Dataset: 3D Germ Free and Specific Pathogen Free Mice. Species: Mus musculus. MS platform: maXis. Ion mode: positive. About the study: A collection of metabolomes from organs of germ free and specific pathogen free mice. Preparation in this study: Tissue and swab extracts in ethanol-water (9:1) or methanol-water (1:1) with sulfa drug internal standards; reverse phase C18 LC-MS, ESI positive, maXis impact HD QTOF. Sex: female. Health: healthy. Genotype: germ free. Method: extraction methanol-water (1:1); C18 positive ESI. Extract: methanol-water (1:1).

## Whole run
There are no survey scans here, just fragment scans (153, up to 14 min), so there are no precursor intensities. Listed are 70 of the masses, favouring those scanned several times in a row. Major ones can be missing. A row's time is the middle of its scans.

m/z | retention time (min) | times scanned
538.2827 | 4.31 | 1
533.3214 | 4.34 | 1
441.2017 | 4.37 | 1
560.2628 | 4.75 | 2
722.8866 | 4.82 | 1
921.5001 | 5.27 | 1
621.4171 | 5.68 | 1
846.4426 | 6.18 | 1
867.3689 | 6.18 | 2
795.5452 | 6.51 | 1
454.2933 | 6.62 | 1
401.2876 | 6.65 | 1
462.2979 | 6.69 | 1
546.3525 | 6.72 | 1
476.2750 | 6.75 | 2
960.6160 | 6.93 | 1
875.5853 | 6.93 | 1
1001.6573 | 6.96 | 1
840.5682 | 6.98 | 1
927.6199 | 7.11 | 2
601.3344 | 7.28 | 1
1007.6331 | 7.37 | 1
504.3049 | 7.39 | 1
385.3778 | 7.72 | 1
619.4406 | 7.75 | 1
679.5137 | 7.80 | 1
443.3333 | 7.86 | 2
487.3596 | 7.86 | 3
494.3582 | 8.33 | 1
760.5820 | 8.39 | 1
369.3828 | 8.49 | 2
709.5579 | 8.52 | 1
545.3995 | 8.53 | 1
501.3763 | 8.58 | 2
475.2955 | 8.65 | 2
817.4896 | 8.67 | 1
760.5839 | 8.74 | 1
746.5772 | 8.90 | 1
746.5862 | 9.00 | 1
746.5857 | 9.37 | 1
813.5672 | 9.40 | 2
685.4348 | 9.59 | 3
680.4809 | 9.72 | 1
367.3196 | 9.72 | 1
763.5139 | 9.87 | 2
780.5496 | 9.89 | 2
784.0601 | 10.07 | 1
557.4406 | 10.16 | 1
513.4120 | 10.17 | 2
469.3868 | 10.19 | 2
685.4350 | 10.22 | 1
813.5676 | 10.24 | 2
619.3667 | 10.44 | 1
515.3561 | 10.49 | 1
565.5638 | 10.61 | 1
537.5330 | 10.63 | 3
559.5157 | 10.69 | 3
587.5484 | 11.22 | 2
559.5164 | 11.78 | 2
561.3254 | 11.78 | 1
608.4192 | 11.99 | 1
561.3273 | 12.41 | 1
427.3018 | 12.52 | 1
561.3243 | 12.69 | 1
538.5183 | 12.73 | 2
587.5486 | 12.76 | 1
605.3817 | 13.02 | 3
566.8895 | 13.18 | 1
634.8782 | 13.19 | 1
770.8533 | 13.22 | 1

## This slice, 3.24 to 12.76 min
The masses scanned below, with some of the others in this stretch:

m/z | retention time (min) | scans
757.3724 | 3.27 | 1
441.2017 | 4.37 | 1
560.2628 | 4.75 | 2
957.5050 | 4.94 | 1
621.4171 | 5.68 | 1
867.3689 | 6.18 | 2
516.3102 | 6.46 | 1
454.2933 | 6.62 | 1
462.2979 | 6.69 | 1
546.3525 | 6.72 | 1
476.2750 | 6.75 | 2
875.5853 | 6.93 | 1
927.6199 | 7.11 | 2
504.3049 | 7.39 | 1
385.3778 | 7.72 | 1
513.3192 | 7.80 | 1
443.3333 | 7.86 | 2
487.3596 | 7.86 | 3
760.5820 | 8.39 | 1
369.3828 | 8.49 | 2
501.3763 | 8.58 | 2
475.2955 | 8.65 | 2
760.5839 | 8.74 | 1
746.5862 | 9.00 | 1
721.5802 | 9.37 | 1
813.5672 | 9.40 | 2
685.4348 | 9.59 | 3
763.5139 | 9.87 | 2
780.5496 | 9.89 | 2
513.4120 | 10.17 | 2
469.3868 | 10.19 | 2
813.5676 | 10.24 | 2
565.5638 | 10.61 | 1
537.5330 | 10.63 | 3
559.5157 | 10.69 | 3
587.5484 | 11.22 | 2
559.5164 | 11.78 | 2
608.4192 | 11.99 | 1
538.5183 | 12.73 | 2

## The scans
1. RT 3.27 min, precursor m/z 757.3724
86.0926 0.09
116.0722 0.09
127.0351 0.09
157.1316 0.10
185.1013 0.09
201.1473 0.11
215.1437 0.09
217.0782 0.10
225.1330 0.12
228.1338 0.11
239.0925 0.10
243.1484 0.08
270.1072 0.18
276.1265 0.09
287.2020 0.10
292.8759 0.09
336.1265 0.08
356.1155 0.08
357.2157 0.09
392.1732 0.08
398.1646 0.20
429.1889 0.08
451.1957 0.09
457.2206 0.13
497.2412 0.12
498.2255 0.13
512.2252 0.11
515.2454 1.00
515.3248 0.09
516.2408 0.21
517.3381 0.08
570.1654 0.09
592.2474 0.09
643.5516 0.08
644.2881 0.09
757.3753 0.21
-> No formula scored well. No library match.

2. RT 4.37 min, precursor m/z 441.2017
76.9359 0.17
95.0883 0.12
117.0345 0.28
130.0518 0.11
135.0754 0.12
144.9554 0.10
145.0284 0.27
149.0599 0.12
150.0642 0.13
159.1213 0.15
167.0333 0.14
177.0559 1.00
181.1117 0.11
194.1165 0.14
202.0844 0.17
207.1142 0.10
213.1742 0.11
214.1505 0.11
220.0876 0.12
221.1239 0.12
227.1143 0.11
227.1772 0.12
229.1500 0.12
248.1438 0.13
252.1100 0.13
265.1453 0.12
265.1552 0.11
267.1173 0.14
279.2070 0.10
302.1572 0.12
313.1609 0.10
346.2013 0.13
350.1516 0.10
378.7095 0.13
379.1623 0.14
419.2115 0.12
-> Ion formula probably C24H29N2O6+.

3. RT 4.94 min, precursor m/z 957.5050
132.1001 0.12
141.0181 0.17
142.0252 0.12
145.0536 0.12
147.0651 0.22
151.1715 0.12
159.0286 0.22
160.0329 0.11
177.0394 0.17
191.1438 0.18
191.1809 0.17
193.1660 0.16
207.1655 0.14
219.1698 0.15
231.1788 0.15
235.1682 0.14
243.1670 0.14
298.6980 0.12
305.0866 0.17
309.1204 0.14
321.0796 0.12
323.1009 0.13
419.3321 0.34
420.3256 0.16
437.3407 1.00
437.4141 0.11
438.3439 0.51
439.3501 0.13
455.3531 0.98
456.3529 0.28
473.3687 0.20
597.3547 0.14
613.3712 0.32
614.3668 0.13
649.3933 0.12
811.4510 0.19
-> Precursor loses C6H10O4 to 811.4510. No formula scored well. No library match.

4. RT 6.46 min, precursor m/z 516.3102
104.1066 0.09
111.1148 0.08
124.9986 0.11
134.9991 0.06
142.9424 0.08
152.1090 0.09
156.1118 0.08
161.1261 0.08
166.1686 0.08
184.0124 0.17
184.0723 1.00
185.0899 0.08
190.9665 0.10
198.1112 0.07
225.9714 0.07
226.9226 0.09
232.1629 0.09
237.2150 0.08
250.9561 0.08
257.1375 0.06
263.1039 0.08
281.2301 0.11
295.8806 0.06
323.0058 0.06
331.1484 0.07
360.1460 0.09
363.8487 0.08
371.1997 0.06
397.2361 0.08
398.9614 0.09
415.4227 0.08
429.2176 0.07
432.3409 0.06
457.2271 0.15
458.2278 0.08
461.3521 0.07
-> LPC 18:4, C26H46NO7P, [M+H]+; lysophosphatidylcholine by its class-specific fragments.
Annotated peaks: 458.2278: C22H37NO7P+ (loss of C4H10); 371.1997: C19H32O5P+ (loss of C7H15NO2); 263.1039: C11H20O5P+; 184.0723: C5H15NO4P+; 104.1066: C5H14NO+

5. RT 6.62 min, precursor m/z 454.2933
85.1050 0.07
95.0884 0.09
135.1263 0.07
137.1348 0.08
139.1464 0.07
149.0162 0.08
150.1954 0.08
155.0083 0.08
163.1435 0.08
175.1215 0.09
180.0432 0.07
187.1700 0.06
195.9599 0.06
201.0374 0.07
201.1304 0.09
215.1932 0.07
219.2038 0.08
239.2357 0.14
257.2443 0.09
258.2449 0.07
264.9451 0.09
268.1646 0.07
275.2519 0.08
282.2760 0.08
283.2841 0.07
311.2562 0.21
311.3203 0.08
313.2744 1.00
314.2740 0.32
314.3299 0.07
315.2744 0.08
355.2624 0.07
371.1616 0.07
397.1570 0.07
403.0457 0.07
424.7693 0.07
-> Fragments are those of a lysophosphatidylethanolamine. Mass fits LPE 16:0, C21H44NO7P, as [M+H]+.
Annotated peaks: 355.2624: C17H40O5P+ (loss of C4H5NO2); 313.2744: C19H37O3+ (loss of C2H8NO4P); 311.2562: C19H35O3+; 239.2357: C16H31O+; 187.1700: C11H23O2+

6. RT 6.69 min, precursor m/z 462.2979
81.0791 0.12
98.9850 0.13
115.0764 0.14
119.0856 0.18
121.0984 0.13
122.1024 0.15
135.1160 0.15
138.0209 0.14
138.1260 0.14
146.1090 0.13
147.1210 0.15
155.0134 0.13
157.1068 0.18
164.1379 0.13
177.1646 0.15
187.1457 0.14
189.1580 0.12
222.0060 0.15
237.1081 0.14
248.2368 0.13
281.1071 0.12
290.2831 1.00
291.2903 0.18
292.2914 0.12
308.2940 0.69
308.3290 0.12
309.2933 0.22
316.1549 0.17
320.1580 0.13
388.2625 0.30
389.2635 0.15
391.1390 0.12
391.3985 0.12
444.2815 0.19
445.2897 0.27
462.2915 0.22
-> Ion formula probably C23H45NO6P+.

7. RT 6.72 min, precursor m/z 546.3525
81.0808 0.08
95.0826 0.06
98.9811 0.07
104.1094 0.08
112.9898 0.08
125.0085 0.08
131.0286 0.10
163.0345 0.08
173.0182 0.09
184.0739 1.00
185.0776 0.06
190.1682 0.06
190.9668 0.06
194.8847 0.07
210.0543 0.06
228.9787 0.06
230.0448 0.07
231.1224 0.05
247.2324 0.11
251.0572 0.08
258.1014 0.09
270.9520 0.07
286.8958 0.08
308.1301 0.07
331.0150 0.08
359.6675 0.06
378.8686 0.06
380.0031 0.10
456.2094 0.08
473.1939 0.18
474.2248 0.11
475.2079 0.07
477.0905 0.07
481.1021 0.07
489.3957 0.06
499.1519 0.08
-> Ion formula probably C26H54NNaO7P+. Confidence 0.69.

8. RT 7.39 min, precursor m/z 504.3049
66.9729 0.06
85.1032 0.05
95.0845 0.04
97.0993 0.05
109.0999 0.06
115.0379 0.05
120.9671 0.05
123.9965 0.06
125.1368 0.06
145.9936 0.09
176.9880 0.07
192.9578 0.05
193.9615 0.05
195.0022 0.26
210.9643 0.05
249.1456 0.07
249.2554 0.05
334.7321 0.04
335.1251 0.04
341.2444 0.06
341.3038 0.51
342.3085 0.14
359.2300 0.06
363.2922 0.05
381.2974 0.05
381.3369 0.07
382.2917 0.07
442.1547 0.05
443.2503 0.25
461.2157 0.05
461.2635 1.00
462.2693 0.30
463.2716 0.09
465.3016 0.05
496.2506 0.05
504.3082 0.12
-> [M+Na]+ of C23H48NO7P. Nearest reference: LPE 18:0; the fit is partial.
Annotated peaks: 504.3082: C23H48NNaO7P+ (precursor); 461.2635: C21H43NaO7P+ (loss of C2H5N); 381.2974: C21H42NaO4+ (loss of C2H6NO3P); 341.3038: C21H41O3+ (loss of C2H7NNaO4P); 195.0022: C3H9NaO6P+

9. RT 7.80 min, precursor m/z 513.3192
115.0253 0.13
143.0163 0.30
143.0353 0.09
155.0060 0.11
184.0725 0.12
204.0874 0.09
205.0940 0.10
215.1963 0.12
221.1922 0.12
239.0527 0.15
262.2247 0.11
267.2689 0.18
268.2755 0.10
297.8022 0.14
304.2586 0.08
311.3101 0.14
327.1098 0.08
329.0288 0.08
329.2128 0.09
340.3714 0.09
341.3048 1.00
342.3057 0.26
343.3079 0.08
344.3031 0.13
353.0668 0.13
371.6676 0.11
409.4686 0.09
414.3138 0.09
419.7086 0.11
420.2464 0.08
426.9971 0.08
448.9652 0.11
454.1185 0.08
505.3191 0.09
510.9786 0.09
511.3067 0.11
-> The ion is C24H50O9P+. A better scan would help confirm this.

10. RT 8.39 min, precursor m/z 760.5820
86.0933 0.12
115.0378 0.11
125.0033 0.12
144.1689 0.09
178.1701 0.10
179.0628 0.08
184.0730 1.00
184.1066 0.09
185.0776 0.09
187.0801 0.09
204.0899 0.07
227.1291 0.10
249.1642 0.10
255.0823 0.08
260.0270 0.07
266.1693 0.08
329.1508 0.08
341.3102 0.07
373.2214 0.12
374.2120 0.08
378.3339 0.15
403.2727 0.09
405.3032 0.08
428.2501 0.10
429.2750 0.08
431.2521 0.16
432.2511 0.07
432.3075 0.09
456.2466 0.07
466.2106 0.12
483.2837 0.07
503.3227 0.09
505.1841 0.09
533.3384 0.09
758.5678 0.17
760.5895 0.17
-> Level 3: PC 34:1 | C42H82NO8P | [M+H]+.
Annotated peaks: 760.5895: C42H83NO8P+ (precursor); 432.2511: C21H39NO6P+; 429.2750: C23H42O5P+; 329.1508: C16H26O5P+; 249.1642: C19H21+; 227.1291: C12H19O4+; 184.0730: C5H15NO4P+

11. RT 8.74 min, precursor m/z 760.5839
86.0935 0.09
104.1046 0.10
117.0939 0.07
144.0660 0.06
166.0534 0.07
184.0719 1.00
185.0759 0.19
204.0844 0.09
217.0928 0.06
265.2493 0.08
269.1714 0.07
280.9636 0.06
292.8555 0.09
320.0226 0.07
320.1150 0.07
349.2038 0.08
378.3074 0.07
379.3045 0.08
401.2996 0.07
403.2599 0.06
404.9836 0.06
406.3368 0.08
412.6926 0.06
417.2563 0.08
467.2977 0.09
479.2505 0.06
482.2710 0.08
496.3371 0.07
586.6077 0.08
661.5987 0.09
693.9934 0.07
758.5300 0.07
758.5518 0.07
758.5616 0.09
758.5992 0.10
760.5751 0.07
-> PC 34:1, C42H82NO8P, [M+H]+; phosphatidylcholine by its class-specific fragments. Sum composition; the individual chains are not resolved.
Annotated peaks: 496.3371: C24H51NO7P+; 403.2599: C21H40O5P+; 144.0660: C6H10NO3+

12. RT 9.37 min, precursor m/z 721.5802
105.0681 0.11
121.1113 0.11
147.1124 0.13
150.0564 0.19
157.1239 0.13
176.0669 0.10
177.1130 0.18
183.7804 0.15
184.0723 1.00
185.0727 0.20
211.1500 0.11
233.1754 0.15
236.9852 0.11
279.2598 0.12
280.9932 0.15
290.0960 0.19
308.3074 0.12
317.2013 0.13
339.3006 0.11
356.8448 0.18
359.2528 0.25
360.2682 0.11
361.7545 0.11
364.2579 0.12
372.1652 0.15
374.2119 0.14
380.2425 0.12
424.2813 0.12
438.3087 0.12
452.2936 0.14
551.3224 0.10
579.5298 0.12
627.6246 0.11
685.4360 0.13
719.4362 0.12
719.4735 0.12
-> Ion formula probably C39H82N2O7P+. A better scan would help confirm this.

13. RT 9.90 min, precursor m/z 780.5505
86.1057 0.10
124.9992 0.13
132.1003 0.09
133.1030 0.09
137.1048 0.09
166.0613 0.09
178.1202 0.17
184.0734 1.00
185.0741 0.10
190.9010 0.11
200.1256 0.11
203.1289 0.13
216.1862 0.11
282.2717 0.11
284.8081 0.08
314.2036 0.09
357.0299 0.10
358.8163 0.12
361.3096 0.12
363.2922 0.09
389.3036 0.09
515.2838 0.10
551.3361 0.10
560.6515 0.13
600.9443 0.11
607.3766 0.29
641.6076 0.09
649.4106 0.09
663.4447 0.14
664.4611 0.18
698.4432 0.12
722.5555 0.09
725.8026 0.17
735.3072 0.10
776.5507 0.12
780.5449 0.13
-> Lipid: PC 36:5 (C44H78NO8P, [M+H]+). Sum composition; the individual chains are not resolved.
Annotated peaks: 780.5449: C44H79NO8P+ (precursor); 664.4611: C42H65O4P+•; 607.3766: C34H56O7P+ (loss of C10H23NO); 389.3036: C25H41O3+; 361.3096: C24H41O2+; 203.1289: C10H19O4+; 184.0734: C5H15NO4P+; 124.9992: C2H6O4P+

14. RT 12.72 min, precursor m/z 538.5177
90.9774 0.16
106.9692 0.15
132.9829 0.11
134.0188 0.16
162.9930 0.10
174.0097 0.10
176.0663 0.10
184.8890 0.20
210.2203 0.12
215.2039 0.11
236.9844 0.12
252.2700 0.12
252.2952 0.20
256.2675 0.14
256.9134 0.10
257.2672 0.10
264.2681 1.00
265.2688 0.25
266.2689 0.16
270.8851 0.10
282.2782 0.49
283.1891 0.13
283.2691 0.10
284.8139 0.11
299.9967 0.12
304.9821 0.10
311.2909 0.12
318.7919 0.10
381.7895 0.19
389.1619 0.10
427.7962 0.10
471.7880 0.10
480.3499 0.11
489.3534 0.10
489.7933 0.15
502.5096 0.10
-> The fragments point to ceramide: Cer 18:1;O2/16:0, C34H67NO3, [M+H]+. Double-bond positions are not determined.
Annotated peaks: 282.2782: C18H36NO+; 264.2681: C18H34N+; 252.2700: C17H34N+; 210.2203: C14H28N+

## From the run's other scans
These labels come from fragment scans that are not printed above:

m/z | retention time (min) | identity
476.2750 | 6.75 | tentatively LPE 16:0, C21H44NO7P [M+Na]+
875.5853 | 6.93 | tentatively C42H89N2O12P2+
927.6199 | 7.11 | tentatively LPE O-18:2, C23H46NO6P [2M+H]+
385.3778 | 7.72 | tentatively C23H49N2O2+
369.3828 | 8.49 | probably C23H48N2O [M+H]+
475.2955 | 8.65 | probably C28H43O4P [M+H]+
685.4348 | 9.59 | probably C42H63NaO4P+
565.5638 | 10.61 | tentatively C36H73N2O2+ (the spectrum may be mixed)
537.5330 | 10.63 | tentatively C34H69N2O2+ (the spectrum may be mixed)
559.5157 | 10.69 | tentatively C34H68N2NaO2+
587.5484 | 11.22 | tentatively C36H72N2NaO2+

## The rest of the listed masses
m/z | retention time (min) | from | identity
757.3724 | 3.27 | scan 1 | unknown
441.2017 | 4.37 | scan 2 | tentatively C24H29N2O6+
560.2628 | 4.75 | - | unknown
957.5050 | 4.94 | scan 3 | unknown
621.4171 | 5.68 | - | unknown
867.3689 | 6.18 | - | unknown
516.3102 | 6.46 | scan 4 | LPC 18:4, C26H46NO7P [M+H]+
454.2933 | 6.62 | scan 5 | LPE 16:0, C21H44NO7P [M+H]+
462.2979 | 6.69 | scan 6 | tentatively C23H45NO6P+
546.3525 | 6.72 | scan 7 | tentatively C26H54NNaO7P+
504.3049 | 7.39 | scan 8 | tentatively LPE 18:0 or an isomer, C23H48NO7P [M+Na]+
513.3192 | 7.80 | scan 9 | probably C24H50O9P+
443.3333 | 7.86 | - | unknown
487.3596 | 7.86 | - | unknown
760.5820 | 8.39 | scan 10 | PC 34:1, C42H82NO8P [M+H]+
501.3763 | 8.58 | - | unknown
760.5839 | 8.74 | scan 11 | PC 34:1, C42H82NO8P [M+H]+
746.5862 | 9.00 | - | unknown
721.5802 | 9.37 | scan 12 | tentatively C39H82N2O7P+
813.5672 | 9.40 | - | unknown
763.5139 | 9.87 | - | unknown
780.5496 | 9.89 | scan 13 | PC 36:5, C44H78NO8P [M+H]+
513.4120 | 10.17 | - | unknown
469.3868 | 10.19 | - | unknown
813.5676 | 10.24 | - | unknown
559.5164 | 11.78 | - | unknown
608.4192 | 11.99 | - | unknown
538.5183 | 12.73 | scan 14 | Cer 18:1;O2/16:0, C34H67NO3 [M+H]+